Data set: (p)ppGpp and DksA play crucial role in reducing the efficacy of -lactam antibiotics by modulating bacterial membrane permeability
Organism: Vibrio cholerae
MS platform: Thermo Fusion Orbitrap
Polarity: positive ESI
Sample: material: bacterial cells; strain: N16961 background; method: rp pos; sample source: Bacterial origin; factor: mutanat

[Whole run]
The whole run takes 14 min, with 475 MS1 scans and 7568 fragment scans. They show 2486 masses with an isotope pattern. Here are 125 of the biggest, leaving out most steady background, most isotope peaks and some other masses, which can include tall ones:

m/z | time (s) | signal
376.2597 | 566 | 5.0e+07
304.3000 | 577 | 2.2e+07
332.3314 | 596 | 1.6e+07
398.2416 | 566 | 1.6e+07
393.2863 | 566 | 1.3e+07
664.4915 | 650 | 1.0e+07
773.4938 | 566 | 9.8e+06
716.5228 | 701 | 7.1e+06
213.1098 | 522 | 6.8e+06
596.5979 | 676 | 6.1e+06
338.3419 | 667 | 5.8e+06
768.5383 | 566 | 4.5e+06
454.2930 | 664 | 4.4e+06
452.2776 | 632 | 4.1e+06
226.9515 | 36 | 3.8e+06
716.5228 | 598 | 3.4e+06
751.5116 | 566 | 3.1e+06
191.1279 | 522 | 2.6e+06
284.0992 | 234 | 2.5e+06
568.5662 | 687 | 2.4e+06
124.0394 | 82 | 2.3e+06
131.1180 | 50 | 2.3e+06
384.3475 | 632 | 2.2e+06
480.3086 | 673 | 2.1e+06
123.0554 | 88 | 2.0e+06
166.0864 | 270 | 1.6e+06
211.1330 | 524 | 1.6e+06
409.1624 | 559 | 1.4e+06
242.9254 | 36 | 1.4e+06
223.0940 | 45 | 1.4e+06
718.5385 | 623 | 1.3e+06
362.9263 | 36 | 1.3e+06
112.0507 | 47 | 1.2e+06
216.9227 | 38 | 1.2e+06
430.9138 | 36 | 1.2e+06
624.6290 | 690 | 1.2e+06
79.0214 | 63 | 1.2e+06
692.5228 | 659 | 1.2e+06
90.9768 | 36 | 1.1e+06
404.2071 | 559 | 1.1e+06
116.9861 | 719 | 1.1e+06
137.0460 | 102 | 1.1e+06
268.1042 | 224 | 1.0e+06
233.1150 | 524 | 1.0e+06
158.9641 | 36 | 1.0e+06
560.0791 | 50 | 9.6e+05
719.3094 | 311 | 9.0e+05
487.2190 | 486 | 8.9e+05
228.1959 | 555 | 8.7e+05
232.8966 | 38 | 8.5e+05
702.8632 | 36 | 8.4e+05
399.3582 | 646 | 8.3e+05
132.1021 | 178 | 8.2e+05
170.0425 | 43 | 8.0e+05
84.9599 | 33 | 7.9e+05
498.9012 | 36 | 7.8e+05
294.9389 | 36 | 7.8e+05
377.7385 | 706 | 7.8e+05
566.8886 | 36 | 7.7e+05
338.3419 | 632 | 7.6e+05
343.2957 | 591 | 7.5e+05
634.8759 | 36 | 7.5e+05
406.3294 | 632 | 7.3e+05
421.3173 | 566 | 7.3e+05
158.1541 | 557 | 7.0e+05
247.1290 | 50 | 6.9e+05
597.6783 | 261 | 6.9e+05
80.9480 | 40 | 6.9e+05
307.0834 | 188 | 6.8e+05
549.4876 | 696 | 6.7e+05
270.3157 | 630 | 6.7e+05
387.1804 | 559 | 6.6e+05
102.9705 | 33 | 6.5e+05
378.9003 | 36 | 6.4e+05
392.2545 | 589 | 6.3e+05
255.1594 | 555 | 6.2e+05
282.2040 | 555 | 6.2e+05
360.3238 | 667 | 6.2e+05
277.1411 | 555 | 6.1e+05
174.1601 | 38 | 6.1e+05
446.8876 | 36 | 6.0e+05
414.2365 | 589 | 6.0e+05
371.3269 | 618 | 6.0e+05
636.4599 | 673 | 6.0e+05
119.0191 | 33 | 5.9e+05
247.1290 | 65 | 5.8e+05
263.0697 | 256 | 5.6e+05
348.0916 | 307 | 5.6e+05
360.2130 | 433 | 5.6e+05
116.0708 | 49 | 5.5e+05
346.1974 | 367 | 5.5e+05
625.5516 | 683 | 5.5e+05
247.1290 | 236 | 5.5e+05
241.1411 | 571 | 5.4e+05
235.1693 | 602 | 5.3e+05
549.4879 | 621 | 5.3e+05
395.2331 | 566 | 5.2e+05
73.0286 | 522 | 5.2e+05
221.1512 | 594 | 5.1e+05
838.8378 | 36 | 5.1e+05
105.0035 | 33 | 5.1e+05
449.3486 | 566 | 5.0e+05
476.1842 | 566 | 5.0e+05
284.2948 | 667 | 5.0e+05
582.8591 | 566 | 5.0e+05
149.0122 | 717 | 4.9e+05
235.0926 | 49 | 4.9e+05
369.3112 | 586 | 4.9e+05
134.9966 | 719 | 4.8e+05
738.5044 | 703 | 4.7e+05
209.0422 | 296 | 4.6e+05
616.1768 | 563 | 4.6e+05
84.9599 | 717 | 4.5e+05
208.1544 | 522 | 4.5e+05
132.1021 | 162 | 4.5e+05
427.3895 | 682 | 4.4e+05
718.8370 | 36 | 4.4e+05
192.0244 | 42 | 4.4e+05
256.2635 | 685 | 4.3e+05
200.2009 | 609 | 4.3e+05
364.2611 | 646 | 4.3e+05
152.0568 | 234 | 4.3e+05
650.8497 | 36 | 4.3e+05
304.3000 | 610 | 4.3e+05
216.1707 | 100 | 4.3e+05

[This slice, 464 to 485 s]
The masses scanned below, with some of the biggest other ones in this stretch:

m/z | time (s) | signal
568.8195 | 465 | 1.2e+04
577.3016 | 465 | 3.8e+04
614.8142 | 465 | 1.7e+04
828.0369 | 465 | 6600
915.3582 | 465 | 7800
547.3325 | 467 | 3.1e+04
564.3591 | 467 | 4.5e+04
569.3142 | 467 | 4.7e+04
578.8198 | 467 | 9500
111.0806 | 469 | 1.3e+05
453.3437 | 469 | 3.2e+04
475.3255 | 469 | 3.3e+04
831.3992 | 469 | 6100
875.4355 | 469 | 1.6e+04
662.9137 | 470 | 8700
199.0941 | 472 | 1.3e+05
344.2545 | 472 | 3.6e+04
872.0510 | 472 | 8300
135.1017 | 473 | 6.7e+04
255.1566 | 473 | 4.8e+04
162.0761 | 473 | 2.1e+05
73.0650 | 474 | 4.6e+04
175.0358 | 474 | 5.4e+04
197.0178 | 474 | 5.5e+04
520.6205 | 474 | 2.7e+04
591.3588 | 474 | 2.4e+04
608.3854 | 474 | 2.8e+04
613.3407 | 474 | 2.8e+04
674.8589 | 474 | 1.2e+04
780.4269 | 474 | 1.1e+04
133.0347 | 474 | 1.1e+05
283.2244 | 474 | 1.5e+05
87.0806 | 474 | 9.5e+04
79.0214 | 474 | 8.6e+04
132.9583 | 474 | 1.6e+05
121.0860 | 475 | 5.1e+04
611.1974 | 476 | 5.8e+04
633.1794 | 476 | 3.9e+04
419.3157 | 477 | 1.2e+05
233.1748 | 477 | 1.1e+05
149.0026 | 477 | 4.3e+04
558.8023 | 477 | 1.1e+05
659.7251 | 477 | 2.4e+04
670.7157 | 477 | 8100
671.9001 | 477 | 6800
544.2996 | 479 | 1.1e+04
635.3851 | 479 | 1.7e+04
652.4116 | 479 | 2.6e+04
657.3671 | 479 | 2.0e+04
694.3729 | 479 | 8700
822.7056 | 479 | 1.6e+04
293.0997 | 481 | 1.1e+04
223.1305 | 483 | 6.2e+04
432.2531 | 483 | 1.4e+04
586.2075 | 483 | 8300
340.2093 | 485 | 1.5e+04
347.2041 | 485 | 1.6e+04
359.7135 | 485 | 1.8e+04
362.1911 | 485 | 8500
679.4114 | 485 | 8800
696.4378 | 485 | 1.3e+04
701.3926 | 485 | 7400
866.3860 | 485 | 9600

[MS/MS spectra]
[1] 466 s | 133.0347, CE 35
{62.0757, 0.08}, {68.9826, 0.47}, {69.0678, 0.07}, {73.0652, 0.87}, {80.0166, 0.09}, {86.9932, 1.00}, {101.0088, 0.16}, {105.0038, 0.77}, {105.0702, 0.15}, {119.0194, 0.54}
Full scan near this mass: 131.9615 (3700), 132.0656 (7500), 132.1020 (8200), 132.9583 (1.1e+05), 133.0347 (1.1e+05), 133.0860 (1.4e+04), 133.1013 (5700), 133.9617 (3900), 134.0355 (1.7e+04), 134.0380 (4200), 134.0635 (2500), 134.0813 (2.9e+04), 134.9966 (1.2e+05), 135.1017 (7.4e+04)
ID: Likely magnesium adduct ion: MgC3H9O4+. (p = 0.97) The spectrum may be mixed.

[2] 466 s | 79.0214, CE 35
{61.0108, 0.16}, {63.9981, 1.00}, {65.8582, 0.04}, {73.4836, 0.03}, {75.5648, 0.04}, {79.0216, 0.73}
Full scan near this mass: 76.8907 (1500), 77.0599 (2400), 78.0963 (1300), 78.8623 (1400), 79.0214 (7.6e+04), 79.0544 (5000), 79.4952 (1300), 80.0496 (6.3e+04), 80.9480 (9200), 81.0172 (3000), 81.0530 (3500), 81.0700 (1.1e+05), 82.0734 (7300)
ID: Dimethyl sulfoxide, C[S+](C)[O-]; C2H6OS, [M+H]+. No standard was run. (p = 0.90).
Structure candidates for C2H6OS [M+H]+, most likely first:
0.90 Dimethyl sulfoxide, C[S+](C)[O-]
0.10 other
Peak assignments:
79.0216 precursor
61.0108 C2H5S+

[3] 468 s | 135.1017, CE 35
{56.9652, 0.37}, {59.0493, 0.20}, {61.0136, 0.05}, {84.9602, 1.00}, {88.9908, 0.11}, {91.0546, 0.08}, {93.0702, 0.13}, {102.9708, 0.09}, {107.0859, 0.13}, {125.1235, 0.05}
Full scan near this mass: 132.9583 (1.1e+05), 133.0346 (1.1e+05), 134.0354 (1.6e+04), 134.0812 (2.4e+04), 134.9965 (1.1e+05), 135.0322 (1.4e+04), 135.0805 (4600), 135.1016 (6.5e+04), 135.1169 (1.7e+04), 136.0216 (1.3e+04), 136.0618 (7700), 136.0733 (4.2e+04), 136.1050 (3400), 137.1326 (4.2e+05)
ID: Ion formula probably C6H15O3+. Some main peaks are unassigned, so the spectrum may be mixed. The spectrum may be mixed.

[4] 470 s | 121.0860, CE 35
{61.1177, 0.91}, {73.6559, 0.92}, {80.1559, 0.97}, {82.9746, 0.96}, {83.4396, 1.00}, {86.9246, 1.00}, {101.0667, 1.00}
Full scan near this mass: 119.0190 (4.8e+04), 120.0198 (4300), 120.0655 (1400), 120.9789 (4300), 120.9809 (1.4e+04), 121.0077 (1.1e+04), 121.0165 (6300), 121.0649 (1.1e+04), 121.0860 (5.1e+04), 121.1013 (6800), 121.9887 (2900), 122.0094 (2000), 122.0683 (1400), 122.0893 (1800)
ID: Ion formula probably C5H13O3+. Some main peaks are unassigned, so the spectrum may be mixed. The spectrum may be mixed.

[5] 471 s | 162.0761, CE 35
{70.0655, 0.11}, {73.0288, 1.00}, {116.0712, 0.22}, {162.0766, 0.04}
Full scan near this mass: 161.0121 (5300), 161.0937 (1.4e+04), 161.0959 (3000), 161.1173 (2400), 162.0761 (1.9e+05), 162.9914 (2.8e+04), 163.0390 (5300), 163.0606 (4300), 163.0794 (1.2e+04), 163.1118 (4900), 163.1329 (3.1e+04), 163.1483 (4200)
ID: The ion is C6H12NO4+. (p = 0.99).
Peak assignments:
162.0766 precursor
116.0712 C5H10NO2+
73.0288 C3H5O2+
70.0655 C4H8N+

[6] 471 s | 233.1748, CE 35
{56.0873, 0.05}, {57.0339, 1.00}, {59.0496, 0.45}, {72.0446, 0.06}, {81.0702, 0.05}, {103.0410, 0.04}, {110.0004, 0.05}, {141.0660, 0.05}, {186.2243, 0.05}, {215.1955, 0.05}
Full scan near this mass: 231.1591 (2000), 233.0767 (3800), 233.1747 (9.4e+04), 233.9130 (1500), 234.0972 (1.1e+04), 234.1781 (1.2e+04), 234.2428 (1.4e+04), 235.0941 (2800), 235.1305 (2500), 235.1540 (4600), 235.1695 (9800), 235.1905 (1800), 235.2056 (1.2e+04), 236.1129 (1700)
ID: The ion is C12H25O4+. (p = 0.98).
Structure candidates, most likely first:
0.05 C=CCOCC(C)OCC(C)OCC(C)O as [M+H]+
0.05 Tetrapropylene glycol, CC(O)COC(C)COC(C)COC(C)CO as [M+H-H2O]+
0.90 other
Peak assignments:
81.0702 C6H9+
59.0496 C3H7O+
57.0339 C3H5O+

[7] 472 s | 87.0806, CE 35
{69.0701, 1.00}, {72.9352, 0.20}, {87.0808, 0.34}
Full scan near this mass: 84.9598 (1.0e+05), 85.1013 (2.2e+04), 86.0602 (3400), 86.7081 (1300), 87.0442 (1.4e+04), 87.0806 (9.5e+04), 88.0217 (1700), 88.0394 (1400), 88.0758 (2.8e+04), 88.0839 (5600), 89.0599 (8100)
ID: The ion is C5H11O+. (p = 0.92).
Structure candidates for C5H10O [M+H]+, most likely first:
0.18 Cyclopentanol, OC1CCCC1
0.05 2-methyl-3-buten-2-ol, C=CC(C)(C)O
0.05 2-Methyltetrahydrofuran, CC1CCCO1
0.03 3-Methyl-3-buten-2-ol, (R)-, C=C(C)C(C)O
0.69 other
Peak assignments:
87.0808 precursor
69.0701 C5H9+

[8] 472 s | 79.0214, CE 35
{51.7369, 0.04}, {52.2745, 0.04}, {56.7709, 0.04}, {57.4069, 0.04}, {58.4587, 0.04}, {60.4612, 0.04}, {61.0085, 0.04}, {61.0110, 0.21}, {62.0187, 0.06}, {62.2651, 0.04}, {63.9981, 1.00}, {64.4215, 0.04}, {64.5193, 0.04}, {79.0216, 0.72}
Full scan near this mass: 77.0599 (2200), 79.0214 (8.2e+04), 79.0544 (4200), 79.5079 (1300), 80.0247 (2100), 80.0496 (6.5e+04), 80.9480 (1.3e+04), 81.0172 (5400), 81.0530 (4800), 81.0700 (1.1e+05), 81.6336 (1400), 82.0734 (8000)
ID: Likely Dimethyl sulfoxide, C[S+](C)[O-] (C2H6OS, [M+H]+). (p = 0.89).
Structure candidates for C2H6OS [M+H]+, most likely first:
0.89 Dimethyl sulfoxide, C[S+](C)[O-]
0.11 other
Peak assignments:
79.0216 precursor
61.0110 C2H5S+

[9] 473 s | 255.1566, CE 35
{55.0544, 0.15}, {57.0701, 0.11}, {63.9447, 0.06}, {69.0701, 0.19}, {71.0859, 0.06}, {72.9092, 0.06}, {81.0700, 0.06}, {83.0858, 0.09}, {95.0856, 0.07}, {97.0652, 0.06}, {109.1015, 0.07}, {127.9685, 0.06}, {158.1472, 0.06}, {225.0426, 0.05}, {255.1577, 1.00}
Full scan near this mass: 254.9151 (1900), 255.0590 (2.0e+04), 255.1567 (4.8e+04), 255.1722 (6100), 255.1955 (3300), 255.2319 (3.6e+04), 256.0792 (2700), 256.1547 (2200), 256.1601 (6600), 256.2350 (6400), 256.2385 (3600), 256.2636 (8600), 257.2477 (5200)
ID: The ion is C12H24NaO4+. This ion alone may not settle the call. (p = 0.96).
Peak assignments:
255.1577 precursor
109.1015 C8H13+
97.0652 C6H9O+
95.0856 C7H11+
83.0858 C6H11+
81.0700 C6H9+
71.0859 C5H11+
69.0701 C5H9+
57.0701 C4H9+
55.0544 C4H7+

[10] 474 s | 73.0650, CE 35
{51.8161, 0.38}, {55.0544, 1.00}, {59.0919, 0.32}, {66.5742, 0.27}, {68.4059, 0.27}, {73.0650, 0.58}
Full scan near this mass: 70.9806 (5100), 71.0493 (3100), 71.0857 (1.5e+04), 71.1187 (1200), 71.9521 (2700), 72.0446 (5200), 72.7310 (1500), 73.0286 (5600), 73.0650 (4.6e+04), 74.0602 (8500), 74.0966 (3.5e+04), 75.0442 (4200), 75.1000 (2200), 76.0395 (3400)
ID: The ion is C4H9O+. This scan alone may not settle the call.

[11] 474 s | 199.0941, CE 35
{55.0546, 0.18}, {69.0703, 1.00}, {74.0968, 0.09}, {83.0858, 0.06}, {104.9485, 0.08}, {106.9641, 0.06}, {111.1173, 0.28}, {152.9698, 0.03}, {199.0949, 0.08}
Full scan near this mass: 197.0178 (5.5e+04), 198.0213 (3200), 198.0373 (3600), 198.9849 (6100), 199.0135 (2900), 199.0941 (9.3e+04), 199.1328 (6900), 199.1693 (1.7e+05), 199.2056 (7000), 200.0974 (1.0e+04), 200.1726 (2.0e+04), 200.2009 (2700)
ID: C8H16NaO4+; most likely C8H16O4 as [M+Na]+. No structure assigned. This ion alone may not settle the call. (p = 0.79) The spectrum may be mixed.
Peak assignments:
199.0949 precursor
83.0858 C6H11+
69.0703 C5H9+
55.0546 C4H7+

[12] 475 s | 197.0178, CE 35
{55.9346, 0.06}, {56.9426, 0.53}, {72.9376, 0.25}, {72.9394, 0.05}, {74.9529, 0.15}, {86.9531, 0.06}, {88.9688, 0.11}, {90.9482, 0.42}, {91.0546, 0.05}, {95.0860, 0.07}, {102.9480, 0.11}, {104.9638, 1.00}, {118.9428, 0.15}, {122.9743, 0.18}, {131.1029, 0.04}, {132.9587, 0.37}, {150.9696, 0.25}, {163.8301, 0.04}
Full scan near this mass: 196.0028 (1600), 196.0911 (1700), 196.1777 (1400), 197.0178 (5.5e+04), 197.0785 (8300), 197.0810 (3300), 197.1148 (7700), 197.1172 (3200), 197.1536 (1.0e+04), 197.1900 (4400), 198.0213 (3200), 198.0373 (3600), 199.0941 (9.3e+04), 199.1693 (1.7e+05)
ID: The ion is C6H10N2NaS2+. This ion alone may not settle the call. Some main peaks are unassigned, so the spectrum may be mixed.

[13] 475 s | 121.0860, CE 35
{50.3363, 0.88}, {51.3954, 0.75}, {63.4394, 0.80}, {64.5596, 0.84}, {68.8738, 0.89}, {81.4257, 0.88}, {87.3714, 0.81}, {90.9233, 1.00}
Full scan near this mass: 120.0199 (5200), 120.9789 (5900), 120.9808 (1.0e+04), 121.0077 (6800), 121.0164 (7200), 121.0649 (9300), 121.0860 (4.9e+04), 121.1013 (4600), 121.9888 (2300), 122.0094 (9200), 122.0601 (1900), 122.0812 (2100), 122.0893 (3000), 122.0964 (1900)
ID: Ion formula probably C5H13O3+. This scan alone may not settle the call. Some main peaks are unassigned, so the spectrum may be mixed.

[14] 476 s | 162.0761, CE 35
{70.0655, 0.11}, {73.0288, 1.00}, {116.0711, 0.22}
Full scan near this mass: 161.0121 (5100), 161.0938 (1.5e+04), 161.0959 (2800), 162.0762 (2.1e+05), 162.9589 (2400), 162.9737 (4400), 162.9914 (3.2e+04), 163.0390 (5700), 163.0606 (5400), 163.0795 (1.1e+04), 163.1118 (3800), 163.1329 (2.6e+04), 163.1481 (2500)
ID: The ion is C6H12NO4+. (p = 0.99).
Peak assignments:
116.0711 C5H10NO2+
73.0288 C3H5O2+
70.0655 C4H8N+

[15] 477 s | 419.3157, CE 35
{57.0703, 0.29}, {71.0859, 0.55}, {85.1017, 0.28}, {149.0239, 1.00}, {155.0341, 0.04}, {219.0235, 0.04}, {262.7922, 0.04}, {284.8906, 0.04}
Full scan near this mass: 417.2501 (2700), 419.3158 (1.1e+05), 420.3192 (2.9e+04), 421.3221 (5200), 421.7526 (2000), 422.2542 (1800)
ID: Ion C26H43O4+; neutral C26H42O4, RDBE 6; structure open.
Peak assignments:
149.0239 C8H5O3+
85.1017 C6H13+
71.0859 C5H11+
57.0703 C4H9+

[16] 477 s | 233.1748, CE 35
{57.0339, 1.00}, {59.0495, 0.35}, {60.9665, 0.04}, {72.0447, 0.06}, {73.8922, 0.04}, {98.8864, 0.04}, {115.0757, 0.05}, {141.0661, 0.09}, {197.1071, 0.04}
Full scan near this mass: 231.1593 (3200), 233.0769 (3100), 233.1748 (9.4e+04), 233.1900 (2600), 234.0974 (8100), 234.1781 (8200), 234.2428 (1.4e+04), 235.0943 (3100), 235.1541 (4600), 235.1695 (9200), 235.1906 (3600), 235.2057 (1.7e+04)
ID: The ion is C12H25O4+. (p = 0.98).
Structure candidates, most likely first:
0.05 C=CCOCC(C)OCC(C)OCC(C)O as [M+H]+
0.05 Tetrapropylene glycol, CC(O)COC(C)COC(C)COC(C)CO as [M+H-H2O]+
0.90 other
Peak assignments:
115.0757 C6H11O2+
59.0495 C3H7O+
57.0339 C3H5O+

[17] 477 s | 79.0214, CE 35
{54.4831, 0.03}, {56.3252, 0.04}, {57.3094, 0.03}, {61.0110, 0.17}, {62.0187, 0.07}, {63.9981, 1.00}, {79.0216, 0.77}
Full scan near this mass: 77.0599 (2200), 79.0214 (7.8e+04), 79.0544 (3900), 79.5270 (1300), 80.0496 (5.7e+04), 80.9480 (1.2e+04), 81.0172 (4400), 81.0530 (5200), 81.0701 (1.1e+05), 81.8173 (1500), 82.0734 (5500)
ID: Dimethyl sulfoxide, C[S+](C)[O-]; C2H6OS, [M+H]+. No standard was run. (p = 0.90).
Structure candidates for C2H6OS [M+H]+, most likely first:
0.90 Dimethyl sulfoxide, C[S+](C)[O-]
0.10 other
Peak assignments:
79.0216 precursor
61.0110 C2H5S+

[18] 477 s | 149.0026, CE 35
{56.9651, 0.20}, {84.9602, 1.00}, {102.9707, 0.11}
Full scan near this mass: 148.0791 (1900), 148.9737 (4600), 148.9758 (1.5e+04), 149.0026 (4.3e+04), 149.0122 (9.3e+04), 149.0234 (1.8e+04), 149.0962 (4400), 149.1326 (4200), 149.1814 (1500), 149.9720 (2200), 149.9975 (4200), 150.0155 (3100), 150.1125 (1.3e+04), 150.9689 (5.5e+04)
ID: Likely inorganic or metal-containing ion. (p = 0.80) The spectrum may be mixed.

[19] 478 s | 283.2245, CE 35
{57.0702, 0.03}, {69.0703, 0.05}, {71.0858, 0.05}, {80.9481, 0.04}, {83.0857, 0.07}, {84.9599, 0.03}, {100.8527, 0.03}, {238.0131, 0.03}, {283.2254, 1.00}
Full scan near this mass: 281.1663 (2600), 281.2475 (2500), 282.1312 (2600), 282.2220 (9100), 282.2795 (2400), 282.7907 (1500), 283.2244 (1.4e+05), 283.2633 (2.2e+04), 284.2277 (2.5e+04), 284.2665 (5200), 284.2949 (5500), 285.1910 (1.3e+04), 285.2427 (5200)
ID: C15H32NaO3+; most likely C15H32O3 as [M+Na]+. No structure assigned. (p = 0.90). Likely class: Organooxygen compounds. This ion alone may not settle the call.
Peak assignments:
283.2254 precursor
83.0857 C6H11+
71.0858 C5H11+
69.0703 C5H9+
57.0702 C4H9+

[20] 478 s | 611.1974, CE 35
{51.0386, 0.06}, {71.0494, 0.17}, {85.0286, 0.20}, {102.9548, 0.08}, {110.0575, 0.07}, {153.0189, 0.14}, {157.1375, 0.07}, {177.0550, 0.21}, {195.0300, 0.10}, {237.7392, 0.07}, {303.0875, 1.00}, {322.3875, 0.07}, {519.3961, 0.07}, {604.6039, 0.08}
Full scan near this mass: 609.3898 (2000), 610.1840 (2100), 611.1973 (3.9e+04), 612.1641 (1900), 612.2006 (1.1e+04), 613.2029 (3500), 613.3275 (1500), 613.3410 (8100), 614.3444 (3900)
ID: Likely Hesperidin, COc1ccc(C2CC(=O)c3c(O)cc(OC4OC(COC5OC(C)C(O)C(O)C5O)C(O)C(O)C4O)cc3O2)cc1O or a close isomer (C28H34O15, [M+H]+). (p = 0.87). Likely class: Flavonoids.
Structure candidates for C28H34O15 [M+H]+, most likely first:
0.49 Hesperidin, COc1ccc(C2CC(=O)c3c(O)cc(OC4OC(COC5OC(C)C(O)C(O)C5O)C(O)C(O)C4O)cc3O2)cc1O
0.06 Neohesperidin, COc1ccc(C2CC(=O)c3c(O)cc(OC4OC(CO)C(O)C(O)C4OC4OC(C)C(O)C(O)C4O)cc3O2)cc1O
0.45 other
Peak assignments:
303.0875 C16H15O6+
195.0300 C9H7O5+
177.0550 C10H9O3+
153.0189 C7H5O4+
85.0286 C4H5O2+
71.0494 C4H7O+

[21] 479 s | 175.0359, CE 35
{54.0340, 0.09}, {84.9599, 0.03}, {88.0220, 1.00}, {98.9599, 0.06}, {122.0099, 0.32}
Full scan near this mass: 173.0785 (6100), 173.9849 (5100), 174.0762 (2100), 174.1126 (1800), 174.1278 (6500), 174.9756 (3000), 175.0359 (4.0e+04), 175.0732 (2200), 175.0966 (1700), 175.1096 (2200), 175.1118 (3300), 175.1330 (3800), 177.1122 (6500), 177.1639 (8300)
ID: The ion is C6H11N2S2+. (p = 1.00).
Peak assignments:
122.0099 C3H8NS2+
88.0220 C3H6NS+
54.0340 C3H4N+

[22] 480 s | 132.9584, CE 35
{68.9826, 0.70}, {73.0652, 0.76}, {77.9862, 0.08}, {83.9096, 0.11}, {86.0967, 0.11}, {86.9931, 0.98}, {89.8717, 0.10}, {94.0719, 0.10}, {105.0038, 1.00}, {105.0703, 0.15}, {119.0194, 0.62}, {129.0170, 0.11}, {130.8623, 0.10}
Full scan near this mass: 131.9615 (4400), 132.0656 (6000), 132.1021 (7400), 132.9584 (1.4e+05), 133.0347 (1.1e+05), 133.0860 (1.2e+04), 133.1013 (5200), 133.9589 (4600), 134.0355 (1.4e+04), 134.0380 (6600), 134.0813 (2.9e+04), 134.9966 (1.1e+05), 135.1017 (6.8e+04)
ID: No confident formula. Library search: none.

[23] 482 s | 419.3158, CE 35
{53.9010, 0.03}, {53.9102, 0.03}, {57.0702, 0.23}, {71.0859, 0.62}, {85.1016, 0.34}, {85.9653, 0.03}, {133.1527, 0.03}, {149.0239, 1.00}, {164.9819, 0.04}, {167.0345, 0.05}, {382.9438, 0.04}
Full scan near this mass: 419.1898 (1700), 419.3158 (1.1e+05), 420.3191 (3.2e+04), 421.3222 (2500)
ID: Ion C26H43O4+; neutral C26H42O4, RDBE 6; structure open.
Peak assignments:
167.0345 C8H7O4+
149.0239 C8H5O3+
85.1016 C6H13+
71.0859 C5H11+
57.0702 C4H9+

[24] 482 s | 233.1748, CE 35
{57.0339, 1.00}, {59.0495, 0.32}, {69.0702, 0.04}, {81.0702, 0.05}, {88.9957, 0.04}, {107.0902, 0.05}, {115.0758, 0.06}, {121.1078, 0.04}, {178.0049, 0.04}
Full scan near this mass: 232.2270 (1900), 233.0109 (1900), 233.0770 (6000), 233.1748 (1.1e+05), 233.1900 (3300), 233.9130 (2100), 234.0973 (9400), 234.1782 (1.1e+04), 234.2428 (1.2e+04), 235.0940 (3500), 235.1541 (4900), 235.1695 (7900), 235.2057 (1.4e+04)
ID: The ion is C12H25O4+. (p = 0.98).
Structure candidates, most likely first:
0.05 C=CCOCC(C)OCC(C)OCC(C)O as [M+H]+
0.05 Tetrapropylene glycol, CC(O)COC(C)COC(C)COC(C)CO as [M+H-H2O]+
0.90 other
Peak assignments:
115.0758 C6H11O2+
81.0702 C6H9+
59.0495 C3H7O+
57.0339 C3H5O+

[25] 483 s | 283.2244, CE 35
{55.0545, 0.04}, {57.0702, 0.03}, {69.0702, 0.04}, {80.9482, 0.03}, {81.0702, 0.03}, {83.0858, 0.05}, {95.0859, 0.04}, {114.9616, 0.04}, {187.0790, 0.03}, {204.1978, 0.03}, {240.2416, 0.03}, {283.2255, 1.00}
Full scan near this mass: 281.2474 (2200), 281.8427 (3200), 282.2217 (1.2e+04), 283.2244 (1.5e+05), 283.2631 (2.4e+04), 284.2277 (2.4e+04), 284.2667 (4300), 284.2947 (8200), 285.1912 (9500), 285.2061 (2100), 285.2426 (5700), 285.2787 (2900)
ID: C15H32NaO3+; most likely C15H32O3 as [M+Na]+. No structure assigned. (p = 0.90). Likely class: Organooxygen compounds. This ion alone may not settle the call.
Peak assignments:
283.2255 precursor
95.0859 C7H11+
83.0858 C6H11+
81.0702 C6H9+
69.0702 C5H9+
57.0702 C4H9+
55.0545 C4H7+

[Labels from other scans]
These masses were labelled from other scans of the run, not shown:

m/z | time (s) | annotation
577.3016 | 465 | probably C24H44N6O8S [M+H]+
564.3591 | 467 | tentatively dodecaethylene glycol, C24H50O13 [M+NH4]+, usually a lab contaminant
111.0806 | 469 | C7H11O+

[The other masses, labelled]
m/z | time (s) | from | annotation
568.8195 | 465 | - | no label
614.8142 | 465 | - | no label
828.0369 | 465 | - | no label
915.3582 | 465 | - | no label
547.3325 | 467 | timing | probably [M+H]+ of the molecule that gives 564.3591 (tentatively dodecaethylene glycol), usually a lab contaminant
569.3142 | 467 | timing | probably [M+Na]+ of the molecule that gives 564.3591 (tentatively dodecaethylene glycol), usually a lab contaminant
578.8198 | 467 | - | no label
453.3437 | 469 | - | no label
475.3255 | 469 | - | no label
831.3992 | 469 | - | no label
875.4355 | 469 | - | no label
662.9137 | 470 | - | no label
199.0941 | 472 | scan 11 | probably C8H16O4 [M+Na]+ (the spectrum may be mixed)
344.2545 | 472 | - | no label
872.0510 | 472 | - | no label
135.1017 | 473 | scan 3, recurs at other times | tentatively C6H15O3+ (the spectrum may be mixed) (perhaps background, or a peak's tail)
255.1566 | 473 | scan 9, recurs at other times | probably C12H24NaO4+ (perhaps background, or a peak's tail)
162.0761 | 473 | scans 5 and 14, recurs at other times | C6H12NO4+ (perhaps background, or a peak's tail)
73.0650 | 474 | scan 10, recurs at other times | probably C4H9O+ (perhaps background, or a peak's tail)
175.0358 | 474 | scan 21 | C6H11N2S2+
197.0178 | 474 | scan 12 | probably C6H10N2NaS2+ (the spectrum may be mixed)
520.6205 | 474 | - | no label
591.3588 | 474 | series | likely an ethoxylated polymer, in a series with steps of C2H4O
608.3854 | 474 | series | likely an ethoxylated polymer, in a series with steps of C2H4O
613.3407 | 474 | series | likely an ethoxylated polymer, in a series with steps of C2H4O
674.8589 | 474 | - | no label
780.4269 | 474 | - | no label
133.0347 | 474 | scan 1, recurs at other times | probably a magnesium adduct ion (perhaps background, or a peak's tail)
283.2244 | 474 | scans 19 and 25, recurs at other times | probably C15H32O3 [M+Na]+ (perhaps background, or a peak's tail)
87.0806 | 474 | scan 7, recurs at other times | C5H11O+ (perhaps background, or a peak's tail)
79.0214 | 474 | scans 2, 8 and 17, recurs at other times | Dimethyl sulfoxide, C2H6OS [M+H]+, usually a lab contaminant (perhaps background, or a peak's tail)
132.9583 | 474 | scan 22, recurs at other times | no label (perhaps background, or a peak's tail)
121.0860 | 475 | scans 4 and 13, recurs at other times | tentatively C5H13O3+ (the spectrum may be mixed) (perhaps background, or a peak's tail)
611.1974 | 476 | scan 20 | likely Hesperidin or an isomer, C28H34O15 [M+H]+
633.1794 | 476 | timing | probably [M+Na]+ of the molecule that gives 611.1974 (likely Hesperidin or an isomer)
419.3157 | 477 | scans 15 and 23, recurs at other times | C26H43O4+ (perhaps background, or a peak's tail)
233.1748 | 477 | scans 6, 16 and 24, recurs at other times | C12H25O4+ (perhaps background, or a peak's tail)
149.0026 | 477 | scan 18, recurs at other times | probably an inorganic or metal-containing ion (perhaps background, or a peak's tail)
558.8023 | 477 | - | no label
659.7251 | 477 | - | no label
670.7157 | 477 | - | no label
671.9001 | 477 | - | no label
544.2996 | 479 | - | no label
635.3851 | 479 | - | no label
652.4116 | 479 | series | likely an ethoxylated polymer, in a series with steps of C2H4O
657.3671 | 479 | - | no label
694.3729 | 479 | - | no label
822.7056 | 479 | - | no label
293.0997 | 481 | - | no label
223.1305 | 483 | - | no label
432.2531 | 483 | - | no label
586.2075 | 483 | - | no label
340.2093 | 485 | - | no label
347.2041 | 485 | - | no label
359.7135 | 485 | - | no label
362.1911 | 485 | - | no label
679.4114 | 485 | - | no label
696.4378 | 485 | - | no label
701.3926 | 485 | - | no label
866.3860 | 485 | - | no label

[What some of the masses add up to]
- At 467 s, 3 masses probably come from one molecule, tentatively dodecaethylene glycol (C24H50O13), usually a lab contaminant: 564.3591 [M+NH4]+, 547.3325 [M+H]+ and 569.3142 [M+Na]+.
- At 476 s, 2 masses probably come from one molecule, likely Hesperidin or an isomer (C28H34O15): 611.1974 [M+H]+ and 633.1794 [M+Na]+.